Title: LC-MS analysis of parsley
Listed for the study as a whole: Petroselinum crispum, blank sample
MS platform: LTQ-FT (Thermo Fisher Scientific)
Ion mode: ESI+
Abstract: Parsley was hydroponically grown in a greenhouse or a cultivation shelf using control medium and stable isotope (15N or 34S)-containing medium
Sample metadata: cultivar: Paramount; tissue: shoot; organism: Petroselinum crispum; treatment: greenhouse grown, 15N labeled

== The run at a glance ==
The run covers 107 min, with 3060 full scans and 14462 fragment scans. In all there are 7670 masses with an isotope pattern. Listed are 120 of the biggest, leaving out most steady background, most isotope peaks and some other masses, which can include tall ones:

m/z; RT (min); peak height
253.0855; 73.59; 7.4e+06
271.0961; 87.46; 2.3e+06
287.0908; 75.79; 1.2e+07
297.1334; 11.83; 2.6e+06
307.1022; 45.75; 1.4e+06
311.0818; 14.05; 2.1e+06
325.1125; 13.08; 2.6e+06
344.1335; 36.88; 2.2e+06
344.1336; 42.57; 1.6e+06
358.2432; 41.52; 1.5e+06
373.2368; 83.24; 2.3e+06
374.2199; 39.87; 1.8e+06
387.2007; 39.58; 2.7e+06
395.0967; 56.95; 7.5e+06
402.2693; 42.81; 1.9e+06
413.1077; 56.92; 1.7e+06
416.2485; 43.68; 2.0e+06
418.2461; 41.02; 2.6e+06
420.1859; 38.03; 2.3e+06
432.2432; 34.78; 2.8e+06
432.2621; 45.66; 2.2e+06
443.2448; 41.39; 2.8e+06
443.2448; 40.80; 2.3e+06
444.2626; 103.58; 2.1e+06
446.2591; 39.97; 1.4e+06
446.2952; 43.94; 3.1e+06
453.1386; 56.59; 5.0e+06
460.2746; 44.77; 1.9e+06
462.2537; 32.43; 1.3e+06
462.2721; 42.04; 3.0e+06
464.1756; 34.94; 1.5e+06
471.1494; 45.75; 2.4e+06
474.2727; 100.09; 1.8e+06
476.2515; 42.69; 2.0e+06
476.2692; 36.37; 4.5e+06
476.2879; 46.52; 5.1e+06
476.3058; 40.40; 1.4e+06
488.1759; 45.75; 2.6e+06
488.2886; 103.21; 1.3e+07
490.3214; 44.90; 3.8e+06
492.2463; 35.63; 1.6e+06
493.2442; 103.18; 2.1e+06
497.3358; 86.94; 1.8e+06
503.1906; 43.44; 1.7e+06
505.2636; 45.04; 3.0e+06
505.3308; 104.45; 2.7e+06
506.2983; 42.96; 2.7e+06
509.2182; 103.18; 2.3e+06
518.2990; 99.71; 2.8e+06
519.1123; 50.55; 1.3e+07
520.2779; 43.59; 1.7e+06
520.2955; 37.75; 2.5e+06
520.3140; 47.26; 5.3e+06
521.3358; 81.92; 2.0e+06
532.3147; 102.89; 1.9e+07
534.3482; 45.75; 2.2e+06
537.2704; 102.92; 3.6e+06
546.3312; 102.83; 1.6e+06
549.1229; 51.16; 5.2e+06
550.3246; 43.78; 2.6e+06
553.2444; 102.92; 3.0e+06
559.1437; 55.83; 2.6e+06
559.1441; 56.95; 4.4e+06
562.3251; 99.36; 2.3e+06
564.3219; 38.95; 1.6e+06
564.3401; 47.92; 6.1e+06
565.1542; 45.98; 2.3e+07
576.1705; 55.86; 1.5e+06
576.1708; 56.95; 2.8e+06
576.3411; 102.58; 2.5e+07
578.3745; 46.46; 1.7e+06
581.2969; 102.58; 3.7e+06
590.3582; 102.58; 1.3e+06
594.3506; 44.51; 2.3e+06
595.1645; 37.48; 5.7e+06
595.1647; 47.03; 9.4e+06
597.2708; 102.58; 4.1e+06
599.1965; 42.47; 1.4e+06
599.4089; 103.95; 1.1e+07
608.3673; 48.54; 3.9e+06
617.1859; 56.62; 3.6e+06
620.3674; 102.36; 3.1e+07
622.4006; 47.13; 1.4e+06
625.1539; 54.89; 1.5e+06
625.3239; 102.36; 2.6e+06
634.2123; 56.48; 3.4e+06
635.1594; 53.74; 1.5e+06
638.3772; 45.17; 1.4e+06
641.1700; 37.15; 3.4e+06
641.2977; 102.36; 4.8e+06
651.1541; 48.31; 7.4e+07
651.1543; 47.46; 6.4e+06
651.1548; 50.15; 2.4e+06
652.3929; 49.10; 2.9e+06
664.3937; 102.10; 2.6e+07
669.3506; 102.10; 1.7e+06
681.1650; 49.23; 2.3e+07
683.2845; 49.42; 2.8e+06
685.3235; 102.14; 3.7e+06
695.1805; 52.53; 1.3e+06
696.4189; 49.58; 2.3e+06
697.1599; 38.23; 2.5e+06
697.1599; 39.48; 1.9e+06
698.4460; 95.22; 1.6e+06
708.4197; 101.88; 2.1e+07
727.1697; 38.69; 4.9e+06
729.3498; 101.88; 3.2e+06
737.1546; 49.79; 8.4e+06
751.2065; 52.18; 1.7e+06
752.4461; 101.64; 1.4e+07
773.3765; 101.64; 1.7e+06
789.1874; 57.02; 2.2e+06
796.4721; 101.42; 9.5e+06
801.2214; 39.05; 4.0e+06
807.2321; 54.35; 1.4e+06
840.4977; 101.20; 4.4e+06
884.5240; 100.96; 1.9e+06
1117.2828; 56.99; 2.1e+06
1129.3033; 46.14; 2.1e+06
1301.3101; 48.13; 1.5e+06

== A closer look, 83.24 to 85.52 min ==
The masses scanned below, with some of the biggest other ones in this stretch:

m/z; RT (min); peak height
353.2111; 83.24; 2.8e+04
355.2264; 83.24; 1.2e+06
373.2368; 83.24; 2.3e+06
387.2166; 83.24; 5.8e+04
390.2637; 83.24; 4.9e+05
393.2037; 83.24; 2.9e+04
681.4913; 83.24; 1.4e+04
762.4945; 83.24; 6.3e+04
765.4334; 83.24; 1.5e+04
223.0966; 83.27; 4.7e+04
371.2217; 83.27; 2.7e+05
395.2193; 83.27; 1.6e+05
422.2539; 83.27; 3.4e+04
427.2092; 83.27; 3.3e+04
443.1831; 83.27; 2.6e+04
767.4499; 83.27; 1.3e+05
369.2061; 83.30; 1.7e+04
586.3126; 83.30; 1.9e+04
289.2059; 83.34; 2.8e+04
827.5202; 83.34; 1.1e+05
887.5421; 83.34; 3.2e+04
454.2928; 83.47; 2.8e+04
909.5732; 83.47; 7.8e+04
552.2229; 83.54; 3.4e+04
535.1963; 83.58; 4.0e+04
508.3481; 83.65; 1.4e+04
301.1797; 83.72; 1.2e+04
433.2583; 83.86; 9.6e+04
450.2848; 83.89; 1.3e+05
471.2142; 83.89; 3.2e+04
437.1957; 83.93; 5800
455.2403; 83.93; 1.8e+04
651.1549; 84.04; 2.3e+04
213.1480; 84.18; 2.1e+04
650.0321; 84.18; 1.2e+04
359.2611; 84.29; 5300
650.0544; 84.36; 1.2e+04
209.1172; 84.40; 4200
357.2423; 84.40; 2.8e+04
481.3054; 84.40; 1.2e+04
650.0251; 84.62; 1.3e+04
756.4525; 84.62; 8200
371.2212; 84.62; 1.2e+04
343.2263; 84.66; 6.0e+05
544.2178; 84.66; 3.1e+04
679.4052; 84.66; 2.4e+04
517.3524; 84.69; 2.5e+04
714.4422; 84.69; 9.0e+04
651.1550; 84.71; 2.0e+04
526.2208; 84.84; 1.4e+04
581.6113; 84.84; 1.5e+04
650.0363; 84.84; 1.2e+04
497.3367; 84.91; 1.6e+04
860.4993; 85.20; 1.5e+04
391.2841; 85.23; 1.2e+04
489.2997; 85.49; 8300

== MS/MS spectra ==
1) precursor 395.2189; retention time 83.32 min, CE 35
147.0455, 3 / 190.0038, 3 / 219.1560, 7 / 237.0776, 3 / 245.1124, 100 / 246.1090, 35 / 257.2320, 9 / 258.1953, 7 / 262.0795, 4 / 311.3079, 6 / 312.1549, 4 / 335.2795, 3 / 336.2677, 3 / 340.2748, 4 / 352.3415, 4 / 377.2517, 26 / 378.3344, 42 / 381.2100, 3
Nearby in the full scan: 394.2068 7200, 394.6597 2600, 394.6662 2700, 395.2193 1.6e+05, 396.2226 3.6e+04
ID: Ion formula probably C23H32NaO4+. Another ion of the same compound would help confirm this. Much of the strong signal is not assigned to this ion.

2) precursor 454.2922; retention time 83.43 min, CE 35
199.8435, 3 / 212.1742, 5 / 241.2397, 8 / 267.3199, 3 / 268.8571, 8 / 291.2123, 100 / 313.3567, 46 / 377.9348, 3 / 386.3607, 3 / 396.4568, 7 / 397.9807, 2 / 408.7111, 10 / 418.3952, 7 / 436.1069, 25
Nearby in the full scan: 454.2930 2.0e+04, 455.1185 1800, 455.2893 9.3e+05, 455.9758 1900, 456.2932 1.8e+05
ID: Ion formula probably C21H45NO7P+. This scan alone may not settle the call.

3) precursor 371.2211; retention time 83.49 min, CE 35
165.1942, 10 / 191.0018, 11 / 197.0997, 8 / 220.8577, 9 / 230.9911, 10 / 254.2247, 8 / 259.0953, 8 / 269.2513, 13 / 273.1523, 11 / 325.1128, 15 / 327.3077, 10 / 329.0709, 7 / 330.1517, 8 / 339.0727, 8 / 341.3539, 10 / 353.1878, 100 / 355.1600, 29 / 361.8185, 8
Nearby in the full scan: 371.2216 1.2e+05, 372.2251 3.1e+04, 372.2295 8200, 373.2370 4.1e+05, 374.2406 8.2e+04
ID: Ion formula probably C23H31O4+. This scan alone may not settle the call. Much of the strong signal is not assigned to this ion.

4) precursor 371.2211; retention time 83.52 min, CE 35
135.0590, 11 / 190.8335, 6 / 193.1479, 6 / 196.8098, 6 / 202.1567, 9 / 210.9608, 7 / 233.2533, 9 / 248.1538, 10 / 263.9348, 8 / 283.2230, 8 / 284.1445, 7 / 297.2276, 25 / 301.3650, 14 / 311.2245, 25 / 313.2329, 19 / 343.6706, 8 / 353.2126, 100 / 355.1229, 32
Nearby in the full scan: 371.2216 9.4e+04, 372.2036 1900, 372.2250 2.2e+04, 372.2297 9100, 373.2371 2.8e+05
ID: Ion formula probably C23H31O4+.

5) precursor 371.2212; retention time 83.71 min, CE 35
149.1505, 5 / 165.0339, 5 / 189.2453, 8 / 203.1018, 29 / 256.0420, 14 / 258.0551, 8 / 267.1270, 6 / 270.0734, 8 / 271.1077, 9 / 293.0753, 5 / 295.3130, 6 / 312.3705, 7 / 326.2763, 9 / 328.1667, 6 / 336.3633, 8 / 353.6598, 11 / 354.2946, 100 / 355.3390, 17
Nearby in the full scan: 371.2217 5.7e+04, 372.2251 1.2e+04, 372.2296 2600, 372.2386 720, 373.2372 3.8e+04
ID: Ion formula probably C23H31O4+. This scan alone may not settle the call. Much of the strong signal is not assigned to this ion.

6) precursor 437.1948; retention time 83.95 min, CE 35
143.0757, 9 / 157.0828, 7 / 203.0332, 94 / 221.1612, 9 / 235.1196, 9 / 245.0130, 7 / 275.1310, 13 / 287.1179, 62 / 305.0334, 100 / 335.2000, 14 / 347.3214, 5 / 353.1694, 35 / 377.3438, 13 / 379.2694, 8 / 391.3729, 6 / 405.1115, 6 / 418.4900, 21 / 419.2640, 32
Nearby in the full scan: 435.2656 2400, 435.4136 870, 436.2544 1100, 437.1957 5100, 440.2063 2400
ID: Ranked ion formulas (unconfirmed): C18H33N2O8S+, score 0.16.

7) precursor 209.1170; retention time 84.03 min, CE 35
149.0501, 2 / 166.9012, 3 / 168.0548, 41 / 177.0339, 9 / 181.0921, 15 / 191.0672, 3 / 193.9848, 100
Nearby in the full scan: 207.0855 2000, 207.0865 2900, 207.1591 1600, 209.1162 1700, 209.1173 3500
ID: Ion formula probably C12H17O3+. Much of the strong signal is not assigned to this ion.

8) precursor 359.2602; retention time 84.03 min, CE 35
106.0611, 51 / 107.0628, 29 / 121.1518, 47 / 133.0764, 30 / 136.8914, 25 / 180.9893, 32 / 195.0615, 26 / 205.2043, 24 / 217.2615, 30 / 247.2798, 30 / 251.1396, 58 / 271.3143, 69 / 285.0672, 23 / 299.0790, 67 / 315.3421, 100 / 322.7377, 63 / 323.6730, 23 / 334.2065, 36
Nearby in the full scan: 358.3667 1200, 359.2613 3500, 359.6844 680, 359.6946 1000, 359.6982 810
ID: No confident match or formula.

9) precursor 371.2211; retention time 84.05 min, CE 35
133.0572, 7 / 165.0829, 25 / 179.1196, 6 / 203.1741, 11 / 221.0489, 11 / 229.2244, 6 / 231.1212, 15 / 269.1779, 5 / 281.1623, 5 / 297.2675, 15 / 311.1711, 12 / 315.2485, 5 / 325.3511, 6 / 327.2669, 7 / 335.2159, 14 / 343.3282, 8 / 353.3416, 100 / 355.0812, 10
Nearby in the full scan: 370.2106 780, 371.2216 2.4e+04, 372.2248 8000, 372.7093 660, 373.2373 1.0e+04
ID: Ion formula probably C23H31O4+. This scan alone may not settle the call. Much of the strong signal is not assigned to this ion.

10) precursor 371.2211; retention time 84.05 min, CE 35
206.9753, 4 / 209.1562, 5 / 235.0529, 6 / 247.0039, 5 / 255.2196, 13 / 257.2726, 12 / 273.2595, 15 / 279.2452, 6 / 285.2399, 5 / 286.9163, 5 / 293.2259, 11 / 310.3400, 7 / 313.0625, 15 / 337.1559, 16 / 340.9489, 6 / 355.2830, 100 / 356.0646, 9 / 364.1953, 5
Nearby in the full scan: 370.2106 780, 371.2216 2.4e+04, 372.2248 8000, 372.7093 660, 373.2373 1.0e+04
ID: Ion formula probably C23H31O4+. This scan alone may not settle the call. Much of the strong signal is not assigned to this ion.

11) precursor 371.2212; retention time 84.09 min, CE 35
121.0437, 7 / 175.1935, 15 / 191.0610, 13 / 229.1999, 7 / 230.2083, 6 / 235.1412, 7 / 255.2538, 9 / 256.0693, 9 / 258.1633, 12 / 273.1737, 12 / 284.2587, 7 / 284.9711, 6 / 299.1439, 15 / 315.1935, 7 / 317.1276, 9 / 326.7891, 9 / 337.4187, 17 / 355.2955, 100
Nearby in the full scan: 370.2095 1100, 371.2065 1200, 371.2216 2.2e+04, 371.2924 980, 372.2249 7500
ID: Ion formula probably C23H31O4+. This scan alone may not settle the call. Much of the strong signal is not assigned to this ion.

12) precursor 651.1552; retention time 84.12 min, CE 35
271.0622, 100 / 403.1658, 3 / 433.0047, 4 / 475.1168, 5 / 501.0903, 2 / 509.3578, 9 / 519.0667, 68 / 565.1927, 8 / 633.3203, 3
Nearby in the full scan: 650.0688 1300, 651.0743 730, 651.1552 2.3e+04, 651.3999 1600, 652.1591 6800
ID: Ranked ion formulas (unconfirmed): C37H26F3N2O4S+, score 0.34.

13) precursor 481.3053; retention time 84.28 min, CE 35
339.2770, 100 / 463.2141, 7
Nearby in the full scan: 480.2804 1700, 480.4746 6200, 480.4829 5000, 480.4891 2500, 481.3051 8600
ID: Ranked ion formulas (unconfirmed): C29H41N2O4+, score 0.31.

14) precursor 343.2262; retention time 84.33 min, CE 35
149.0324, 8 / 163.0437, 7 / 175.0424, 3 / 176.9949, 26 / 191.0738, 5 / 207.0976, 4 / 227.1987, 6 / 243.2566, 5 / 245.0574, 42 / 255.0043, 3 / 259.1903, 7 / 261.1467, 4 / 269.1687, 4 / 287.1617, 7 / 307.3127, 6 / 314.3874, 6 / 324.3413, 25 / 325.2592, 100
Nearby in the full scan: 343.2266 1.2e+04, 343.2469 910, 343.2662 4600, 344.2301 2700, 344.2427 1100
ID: Ion formula probably C22H31O3+. This scan alone may not settle the call. Much of the strong signal is not assigned to this ion.

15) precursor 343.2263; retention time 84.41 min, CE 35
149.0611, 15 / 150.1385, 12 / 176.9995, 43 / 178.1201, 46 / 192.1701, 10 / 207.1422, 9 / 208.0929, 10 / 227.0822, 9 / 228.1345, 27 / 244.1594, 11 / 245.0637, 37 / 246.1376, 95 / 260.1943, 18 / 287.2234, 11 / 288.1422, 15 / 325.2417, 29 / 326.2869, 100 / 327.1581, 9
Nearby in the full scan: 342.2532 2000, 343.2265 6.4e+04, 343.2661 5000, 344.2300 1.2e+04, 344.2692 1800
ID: Ion formula probably C22H31O3+. This scan alone may not settle the call. Much of the strong signal is not assigned to this ion.

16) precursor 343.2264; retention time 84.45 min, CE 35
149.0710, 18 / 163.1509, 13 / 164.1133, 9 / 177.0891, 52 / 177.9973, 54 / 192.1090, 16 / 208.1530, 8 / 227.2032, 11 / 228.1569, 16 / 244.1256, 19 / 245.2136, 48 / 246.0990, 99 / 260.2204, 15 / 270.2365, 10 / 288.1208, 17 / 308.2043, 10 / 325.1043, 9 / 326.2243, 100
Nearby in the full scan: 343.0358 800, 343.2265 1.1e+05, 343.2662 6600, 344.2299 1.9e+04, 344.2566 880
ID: Ion formula probably C22H31O3+. This scan alone may not settle the call. Much of the strong signal is not assigned to this ion.

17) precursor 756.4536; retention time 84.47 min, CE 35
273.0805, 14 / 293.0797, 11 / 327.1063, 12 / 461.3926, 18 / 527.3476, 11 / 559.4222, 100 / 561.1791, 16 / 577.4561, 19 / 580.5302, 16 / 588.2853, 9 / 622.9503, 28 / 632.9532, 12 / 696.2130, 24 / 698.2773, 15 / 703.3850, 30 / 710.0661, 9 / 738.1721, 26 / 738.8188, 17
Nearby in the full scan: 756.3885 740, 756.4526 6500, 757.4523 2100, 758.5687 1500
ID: Ranked ion formulas (unconfirmed): C39H66NO13+, score 0.14.

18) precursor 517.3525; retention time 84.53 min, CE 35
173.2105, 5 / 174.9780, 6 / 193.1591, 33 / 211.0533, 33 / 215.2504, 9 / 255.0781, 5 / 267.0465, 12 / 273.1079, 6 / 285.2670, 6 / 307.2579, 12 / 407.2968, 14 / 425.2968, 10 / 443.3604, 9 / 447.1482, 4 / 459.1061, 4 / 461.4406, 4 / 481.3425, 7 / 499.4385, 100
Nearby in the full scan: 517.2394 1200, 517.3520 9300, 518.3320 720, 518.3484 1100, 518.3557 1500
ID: Ion formula probably C31H49O6+. Much of the strong signal is not assigned to this ion.

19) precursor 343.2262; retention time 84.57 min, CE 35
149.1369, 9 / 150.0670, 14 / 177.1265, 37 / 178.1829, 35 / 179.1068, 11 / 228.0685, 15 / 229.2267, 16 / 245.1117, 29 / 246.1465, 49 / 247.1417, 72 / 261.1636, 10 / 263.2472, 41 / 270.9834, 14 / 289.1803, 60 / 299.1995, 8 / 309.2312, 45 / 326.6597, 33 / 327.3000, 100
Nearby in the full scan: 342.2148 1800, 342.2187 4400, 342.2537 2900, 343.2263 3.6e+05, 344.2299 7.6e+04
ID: Ion formula probably C22H31O3+. Much of the strong signal is not assigned to this ion.

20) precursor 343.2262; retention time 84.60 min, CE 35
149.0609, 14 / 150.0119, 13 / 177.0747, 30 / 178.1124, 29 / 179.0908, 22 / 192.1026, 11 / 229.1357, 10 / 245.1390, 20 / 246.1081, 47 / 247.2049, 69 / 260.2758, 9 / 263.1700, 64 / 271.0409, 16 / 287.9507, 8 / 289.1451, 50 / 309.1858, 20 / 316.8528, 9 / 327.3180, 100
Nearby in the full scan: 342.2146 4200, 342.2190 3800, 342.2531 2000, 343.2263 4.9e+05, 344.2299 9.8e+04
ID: Ion formula probably C22H31O3+. Much of the strong signal is not assigned to this ion.

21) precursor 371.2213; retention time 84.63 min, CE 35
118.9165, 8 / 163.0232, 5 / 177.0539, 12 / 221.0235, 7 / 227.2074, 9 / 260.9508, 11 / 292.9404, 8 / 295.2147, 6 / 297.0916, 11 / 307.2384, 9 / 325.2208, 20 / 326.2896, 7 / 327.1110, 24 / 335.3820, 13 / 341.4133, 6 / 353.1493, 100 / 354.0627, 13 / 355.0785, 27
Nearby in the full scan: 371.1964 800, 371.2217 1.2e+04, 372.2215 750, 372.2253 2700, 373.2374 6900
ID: Ion formula probably C23H31O4+. Much of the strong signal is not assigned to this ion.

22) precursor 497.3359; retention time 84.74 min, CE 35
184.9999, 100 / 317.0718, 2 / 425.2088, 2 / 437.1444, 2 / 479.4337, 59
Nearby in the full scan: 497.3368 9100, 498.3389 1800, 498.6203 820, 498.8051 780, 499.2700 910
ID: Ion formula probably C23H50N2O7P+. Another ion of the same compound would help confirm this.
Assigned peaks:
  184.9999: C7H6O4P+

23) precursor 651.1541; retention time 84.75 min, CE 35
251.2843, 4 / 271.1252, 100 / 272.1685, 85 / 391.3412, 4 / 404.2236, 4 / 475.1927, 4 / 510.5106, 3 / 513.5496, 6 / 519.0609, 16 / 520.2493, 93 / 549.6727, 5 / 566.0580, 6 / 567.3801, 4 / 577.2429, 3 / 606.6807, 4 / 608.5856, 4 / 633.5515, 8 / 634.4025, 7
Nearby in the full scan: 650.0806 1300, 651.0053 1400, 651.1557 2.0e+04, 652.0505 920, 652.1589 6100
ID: Ion formula C29H31O17+; adduct and structure open. This scan alone may not settle the call. Much of the strong signal is not assigned to this ion.

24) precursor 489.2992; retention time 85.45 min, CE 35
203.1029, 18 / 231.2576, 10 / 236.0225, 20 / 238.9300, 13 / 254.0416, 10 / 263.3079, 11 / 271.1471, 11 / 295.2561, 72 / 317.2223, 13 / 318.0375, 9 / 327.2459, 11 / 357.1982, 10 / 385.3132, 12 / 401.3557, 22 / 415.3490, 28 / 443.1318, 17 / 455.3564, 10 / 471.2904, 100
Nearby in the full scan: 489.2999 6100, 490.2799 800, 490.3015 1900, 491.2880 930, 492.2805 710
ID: Mass differences fit H2O to 471.2904, C6H10O5 to 327.2459.

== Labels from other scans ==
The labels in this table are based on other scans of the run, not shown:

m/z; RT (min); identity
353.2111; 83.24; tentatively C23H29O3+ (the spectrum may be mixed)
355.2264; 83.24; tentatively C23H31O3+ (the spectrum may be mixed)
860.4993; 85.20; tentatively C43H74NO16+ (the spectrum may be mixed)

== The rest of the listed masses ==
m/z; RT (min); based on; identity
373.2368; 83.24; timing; probably [M+H]+ of the molecule that gives 395.2193 (tentatively C23H32O4)
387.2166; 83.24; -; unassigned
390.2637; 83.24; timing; probably [M+NH4]+ of the molecule that gives 395.2193 (tentatively C23H32O4)
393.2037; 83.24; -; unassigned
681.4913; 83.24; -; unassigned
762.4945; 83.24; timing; probably [2M+NH4]+ of the molecule that gives 395.2193 (tentatively C23H32O4)
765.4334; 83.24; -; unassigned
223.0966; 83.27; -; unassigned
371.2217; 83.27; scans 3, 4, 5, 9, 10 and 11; tentatively C23H31O4+ (the spectrum may be mixed)
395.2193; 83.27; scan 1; tentatively C23H32NaO4+ (the spectrum may be mixed), which with 373.2368, 390.2637, 767.4499 and 762.4945 fits [M+Na]+ of C23H32O4
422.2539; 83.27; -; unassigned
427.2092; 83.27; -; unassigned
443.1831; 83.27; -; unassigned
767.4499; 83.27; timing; probably [2M+Na]+ of the molecule that gives 395.2193 (tentatively C23H32O4)
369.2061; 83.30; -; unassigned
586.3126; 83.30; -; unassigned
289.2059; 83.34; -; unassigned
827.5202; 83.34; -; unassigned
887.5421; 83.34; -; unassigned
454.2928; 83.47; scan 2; tentatively C21H45NO7P+
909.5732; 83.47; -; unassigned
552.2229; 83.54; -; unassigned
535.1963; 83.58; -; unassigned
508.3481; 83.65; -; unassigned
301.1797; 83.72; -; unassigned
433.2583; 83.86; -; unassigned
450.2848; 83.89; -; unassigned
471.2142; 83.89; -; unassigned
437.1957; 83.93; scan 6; unassigned
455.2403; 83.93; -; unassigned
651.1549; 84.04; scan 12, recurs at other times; unassigned (perhaps background, or a peak's tail)
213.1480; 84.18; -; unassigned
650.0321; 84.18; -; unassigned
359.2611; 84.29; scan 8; unassigned
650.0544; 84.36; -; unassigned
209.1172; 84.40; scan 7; tentatively C12H17O3+ (the spectrum may be mixed)
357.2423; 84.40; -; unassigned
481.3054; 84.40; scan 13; unassigned
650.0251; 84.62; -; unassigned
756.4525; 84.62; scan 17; unassigned
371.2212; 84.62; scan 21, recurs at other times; tentatively C23H31O4+ (the spectrum may be mixed) (perhaps background, or a peak's tail)
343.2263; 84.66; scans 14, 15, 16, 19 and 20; tentatively C22H31O3+ (the spectrum may be mixed)
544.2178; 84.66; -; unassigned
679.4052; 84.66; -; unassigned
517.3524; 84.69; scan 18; tentatively C31H49O6+ (the spectrum may be mixed)
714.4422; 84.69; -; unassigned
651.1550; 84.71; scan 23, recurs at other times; probably C29H31O17+ (the spectrum may be mixed) (perhaps background, or a peak's tail)
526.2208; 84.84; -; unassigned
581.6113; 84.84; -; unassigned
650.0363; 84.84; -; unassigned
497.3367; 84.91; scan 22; tentatively C23H50N2O7P+
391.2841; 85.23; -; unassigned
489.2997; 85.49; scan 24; unassigned

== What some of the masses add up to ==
- At 83.27 min, 5 masses probably come from one molecule, C23H32O4: 395.2193 [M+Na]+, 373.2368 [M+H]+, 390.2637 [M+NH4]+, 767.4499 [2M+Na]+ and 762.4945 [2M+NH4]+.